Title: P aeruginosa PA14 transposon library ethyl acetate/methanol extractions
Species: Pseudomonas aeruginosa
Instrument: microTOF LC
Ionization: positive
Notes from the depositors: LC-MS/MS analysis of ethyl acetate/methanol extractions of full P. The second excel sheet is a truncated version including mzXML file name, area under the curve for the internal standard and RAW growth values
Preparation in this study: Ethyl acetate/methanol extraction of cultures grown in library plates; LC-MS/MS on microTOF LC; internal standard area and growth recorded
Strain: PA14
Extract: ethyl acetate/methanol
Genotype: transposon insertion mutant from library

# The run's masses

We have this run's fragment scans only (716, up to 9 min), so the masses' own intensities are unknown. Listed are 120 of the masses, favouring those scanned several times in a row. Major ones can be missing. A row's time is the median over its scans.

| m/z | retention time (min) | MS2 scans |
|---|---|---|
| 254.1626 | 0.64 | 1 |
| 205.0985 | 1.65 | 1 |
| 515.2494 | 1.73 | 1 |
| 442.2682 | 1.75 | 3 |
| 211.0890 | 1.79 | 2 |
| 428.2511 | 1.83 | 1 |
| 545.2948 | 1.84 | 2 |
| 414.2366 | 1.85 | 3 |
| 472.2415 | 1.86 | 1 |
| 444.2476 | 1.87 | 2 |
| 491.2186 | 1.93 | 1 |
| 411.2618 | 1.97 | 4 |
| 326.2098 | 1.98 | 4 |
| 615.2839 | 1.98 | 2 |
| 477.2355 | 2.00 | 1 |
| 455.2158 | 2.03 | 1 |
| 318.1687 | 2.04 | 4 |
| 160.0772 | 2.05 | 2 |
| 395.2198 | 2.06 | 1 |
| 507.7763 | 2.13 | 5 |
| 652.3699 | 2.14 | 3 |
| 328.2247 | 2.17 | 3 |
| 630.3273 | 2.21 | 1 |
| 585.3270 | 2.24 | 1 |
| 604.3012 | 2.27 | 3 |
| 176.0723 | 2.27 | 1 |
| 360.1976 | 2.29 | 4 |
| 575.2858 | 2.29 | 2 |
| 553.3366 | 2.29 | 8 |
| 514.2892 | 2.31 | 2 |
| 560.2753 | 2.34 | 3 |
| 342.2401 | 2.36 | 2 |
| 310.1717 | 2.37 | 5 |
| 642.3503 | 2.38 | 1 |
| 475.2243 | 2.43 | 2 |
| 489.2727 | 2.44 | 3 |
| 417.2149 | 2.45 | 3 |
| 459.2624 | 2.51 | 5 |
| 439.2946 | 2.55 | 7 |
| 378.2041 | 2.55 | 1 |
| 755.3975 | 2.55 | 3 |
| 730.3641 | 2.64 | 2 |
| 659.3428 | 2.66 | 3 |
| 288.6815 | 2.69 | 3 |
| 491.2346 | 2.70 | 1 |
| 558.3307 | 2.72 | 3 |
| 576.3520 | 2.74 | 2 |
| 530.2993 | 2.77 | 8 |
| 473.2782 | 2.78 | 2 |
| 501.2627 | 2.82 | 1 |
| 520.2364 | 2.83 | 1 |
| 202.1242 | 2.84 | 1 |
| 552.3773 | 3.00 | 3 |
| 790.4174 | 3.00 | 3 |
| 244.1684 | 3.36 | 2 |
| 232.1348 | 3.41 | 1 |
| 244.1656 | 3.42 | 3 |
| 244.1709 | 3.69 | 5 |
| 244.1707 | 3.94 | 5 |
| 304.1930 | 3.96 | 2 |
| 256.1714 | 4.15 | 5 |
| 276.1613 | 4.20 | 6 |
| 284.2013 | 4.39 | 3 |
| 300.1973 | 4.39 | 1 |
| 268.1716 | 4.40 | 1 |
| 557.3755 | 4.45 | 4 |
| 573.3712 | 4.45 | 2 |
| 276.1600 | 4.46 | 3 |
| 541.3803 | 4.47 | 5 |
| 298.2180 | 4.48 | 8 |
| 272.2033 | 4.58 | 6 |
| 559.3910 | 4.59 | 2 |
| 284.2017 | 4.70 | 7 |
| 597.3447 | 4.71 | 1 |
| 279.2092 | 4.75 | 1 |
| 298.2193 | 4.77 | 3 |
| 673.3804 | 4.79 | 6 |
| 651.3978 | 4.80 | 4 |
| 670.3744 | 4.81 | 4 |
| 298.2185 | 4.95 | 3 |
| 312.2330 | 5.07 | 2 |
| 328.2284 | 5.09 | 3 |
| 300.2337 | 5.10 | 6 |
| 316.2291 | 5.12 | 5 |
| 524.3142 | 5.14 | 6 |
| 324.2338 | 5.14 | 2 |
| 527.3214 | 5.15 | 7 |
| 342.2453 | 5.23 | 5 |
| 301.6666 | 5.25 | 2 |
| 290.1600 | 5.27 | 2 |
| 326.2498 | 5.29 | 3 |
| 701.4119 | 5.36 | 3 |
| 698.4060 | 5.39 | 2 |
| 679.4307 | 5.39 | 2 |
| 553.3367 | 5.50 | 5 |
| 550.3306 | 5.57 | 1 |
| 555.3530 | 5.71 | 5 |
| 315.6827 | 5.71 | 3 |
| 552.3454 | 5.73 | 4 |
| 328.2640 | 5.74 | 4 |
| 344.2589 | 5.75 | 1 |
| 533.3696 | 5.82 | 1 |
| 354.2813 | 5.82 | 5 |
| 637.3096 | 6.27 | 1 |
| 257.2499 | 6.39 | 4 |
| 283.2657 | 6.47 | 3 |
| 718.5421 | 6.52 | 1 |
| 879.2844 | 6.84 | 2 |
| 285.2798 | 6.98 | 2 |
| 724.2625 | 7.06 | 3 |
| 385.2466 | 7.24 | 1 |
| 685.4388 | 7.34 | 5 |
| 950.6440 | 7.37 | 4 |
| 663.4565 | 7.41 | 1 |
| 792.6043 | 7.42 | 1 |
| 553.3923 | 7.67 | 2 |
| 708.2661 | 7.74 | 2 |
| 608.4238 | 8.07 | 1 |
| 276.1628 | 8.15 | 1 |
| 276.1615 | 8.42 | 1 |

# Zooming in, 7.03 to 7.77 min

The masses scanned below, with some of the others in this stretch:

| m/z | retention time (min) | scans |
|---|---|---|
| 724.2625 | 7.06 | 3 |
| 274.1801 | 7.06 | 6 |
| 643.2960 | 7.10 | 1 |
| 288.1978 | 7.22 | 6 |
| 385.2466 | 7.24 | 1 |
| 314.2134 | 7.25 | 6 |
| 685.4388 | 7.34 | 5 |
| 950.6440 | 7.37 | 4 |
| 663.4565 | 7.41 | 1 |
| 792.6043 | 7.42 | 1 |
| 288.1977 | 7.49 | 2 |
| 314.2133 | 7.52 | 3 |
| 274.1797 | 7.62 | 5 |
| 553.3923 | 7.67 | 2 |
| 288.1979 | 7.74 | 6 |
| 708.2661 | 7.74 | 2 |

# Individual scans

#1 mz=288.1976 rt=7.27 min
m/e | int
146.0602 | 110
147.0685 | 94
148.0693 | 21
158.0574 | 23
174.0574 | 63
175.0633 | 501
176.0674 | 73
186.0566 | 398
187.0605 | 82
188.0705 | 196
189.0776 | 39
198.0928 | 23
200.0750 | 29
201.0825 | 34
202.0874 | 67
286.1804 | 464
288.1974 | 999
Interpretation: Probably not a sample metabolite as such: calcium adduct ion, CaC17H30N+.

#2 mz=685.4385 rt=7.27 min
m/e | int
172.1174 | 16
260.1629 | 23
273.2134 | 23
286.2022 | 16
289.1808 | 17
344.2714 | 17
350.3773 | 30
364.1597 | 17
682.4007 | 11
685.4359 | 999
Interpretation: Ion formula C42H63NaO4P+; adduct and structure open. Another ion of the same compound would help confirm this.

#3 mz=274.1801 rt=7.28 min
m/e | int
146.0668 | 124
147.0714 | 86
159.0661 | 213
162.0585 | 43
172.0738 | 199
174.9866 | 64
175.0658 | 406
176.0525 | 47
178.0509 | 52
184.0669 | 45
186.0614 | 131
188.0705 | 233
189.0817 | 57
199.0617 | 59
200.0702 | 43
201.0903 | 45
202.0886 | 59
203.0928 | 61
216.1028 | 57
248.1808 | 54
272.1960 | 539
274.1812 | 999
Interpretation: Best ion formula, uncertain: C17H24NO2+. A better scan would help confirm this.

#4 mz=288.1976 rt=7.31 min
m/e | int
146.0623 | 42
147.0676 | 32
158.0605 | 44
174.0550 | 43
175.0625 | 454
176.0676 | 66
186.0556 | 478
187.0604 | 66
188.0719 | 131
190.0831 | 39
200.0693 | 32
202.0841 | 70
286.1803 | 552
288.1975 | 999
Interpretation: Probably not a sample metabolite as such: calcium adduct ion, CaC17H30N+.

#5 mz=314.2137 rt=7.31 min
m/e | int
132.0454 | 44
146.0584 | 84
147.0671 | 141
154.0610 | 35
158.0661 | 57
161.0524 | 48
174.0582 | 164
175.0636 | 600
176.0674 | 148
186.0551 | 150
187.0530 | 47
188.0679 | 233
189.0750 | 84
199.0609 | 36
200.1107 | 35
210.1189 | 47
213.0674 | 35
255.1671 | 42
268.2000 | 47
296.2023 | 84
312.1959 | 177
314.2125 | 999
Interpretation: Likely metal adduct ion.

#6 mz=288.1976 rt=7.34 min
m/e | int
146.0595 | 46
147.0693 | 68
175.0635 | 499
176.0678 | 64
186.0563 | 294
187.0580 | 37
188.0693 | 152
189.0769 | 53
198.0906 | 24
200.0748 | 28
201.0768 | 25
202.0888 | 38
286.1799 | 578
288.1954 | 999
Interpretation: Probably not a sample metabolite as such: calcium adduct ion, CaC17H30N+.

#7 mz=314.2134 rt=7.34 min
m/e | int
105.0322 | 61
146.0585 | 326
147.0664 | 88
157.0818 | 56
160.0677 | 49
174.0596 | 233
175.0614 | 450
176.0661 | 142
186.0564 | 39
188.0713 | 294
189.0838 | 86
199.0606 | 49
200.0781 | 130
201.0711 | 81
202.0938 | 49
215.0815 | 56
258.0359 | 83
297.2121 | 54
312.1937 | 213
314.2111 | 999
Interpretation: Likely metal adduct ion.

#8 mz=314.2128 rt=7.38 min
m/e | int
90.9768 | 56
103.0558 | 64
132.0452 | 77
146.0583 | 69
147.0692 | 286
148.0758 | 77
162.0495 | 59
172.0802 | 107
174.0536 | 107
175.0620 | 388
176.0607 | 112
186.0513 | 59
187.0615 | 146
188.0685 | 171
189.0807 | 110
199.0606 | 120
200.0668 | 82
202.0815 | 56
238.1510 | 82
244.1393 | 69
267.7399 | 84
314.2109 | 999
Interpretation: Best ion formula, uncertain: C20H28NO2+.
Candidates for C20H27NO2 [M+H]+, with the chance of each: 0.24 1-hydroxy-2-[(Z)-undec-4-enyl]quinolin-4-one, CCCCCCC=CCCCc1cc(=O)c2ccccc2n1O | 0.76 something else
Peak formulas, by exact mass: 314.2109 precursor | 188.0685 C11H10NO2+ | 174.0536 C10H8NO2+ | 148.0758 C9H10NO+ | 146.0583 C9H8NO+ | 132.0452 C8H6NO+ | 103.0558 C8H7+

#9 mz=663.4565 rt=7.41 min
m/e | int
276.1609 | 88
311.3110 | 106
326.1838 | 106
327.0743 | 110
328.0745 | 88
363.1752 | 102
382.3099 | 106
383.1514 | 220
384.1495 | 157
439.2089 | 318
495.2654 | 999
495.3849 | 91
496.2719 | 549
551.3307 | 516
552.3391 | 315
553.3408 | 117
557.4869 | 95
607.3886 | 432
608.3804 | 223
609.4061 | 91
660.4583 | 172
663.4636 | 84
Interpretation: Likely Tris(2,4-di-tert-butylphenyl)phosphate, CC(C)(C)c1ccc(OP(=O)(Oc2ccc(C(C)(C)C)cc2C(C)(C)C)Oc2ccc(C(C)(C)C)cc2C(C)(C)C)c(C(C)(C)C)c1 (C42H63O4P, [M+H]+). Likely class: Organic phosphoric acids and derivatives.
Candidates for C42H63O4P [M+H]+, with the chance of each: 0.79 Tris(2,4-di-tert-butylphenyl)phosphate, CC(C)(C)c1ccc(OP(=O)(Oc2ccc(C(C)(C)C)cc2C(C)(C)C)Oc2ccc(C(C)(C)C)cc2C(C)(C)C)c(C(C)(C)C)c1 | 0.21 something else
Peak formulas, by exact mass: 609.4061 C38H58O4P+ loss of C4H6 | 607.3886 C38H56O4P+ loss of C4H8 | 551.3307 C34H48O4P+ | 495.2654 C30H40O4P+ | 327.0743 C18H16O4P+

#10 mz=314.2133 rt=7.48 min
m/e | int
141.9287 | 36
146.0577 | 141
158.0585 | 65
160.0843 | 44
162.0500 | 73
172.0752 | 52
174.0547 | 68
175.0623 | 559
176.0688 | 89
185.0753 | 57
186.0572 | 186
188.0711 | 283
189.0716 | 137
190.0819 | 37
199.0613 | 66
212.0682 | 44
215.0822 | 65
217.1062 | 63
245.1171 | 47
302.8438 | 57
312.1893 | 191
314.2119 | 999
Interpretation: Likely formula C20H27NO2 ([M+H]+, ion C20H28NO2+).
Candidates for C20H27NO2 [M+H]+, with the chance of each: 0.15 CCCCCCCCC=CCc1[nH]c2ccccc2c(=O)c1O (in silico) | 0.04 1-hydroxy-2-[(Z)-undec-4-enyl]quinolin-4-one, CCCCCCC=CCCCc1cc(=O)c2ccccc2n1O | 0.81 something else
Peak formulas, by exact mass: 314.2119 precursor | 188.0711 C11H10NO2+ | 176.0688 C10H10NO2+ | 174.0547 C10H8NO2+ | 172.0752 C11H10NO+ | 158.0585 C10H8NO+

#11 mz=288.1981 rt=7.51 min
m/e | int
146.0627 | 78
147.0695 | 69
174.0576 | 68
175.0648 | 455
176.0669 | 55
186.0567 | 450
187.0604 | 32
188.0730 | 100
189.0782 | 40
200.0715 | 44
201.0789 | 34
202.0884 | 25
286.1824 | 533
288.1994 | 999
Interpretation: Probably not a sample metabolite as such: calcium adduct ion, CaC17H30N+.

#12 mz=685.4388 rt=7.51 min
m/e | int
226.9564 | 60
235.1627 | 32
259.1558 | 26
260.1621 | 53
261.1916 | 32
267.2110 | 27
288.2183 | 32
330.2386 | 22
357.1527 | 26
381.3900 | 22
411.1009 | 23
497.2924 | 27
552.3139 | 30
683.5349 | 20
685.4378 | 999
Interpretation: Elutes with scan 9, and the two masses fit one molecule, C42H63O4P, as [M+H]+ there and [M+Na]+ here. The ion is then C42H63NaO4P+.

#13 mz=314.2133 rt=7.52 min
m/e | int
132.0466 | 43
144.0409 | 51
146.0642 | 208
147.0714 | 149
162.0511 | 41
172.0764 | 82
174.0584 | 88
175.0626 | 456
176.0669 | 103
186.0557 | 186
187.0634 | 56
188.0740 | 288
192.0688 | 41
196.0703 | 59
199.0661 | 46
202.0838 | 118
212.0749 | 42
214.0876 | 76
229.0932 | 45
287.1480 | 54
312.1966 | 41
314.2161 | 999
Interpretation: Likely metal adduct ion.

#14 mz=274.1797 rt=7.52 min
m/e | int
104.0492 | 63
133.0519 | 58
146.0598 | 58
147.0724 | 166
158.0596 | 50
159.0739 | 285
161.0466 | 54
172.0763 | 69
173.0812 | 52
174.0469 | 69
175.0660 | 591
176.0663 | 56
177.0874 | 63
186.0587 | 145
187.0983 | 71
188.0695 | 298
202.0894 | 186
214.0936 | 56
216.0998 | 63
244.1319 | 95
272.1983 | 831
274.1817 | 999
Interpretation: Best ion formula, uncertain: C17H24NO2+. A better scan would help confirm this. Much of the strong signal is not assigned to this ion.

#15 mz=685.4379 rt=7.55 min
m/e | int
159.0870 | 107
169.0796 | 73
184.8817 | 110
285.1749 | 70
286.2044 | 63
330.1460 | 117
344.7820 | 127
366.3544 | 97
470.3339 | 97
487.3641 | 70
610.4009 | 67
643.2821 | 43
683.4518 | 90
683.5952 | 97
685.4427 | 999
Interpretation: Comes out with scan 9, and the two masses fit one molecule, C42H63O4P, as [M+H]+ there and [M+Na]+ here. That would make the ion C42H63NaO4P+.

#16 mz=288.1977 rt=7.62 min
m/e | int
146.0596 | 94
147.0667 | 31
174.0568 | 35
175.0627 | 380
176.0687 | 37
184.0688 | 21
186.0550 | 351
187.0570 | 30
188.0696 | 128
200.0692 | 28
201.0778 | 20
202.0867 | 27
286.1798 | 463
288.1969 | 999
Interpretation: Probably not a sample metabolite as such: calcium adduct ion, CaC17H30N+.

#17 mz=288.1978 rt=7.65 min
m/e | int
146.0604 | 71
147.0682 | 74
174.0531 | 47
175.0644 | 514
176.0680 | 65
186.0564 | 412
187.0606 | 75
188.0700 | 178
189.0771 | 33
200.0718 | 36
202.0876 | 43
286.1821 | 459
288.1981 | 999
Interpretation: Probably not a sample metabolite as such: calcium adduct ion, CaC17H30N+.

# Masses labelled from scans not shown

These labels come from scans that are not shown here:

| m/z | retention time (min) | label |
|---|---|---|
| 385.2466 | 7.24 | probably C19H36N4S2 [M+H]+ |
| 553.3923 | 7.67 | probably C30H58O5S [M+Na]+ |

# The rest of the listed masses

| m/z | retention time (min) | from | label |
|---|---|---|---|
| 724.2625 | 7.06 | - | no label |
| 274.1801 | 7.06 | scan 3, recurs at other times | tentatively C17H24NO2+ (perhaps background, or a peak's tail) |
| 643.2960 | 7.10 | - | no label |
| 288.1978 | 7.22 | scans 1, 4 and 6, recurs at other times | probably a calcium adduct ion (perhaps background, or a peak's tail) |
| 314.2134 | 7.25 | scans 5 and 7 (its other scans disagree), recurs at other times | probably a metal adduct ion (perhaps background, or a peak's tail) |
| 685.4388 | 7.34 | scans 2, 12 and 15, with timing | probably [M+Na]+ of the molecule that gives 663.4565 (likely Tris(2,4-di-tert-butylphenyl)phosphate), usually a lab contaminant |
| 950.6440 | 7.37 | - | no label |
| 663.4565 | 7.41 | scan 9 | likely Tris(2,4-di-tert-butylphenyl)phosphate, C42H63O4P [M+H]+, usually a lab contaminant |
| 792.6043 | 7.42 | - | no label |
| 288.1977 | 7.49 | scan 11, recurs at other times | probably a calcium adduct ion (perhaps background, or a peak's tail) |
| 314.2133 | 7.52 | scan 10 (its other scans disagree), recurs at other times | probably C20H27NO2 [M+H]+ (perhaps background, or a peak's tail) |
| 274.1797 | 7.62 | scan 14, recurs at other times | tentatively C17H24NO2+ (the spectrum may be mixed) (perhaps background, or a peak's tail) |
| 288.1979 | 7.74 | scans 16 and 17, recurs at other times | probably a calcium adduct ion (perhaps background, or a peak's tail) |
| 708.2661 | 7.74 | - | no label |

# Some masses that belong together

- At 7.41 min, 2 masses probably come from one molecule, likely Tris(2,4-di-tert-butylphenyl)phosphate (C42H63O4P), usually a lab contaminant: 663.4565 [M+H]+ and 685.4388 [M+Na]+.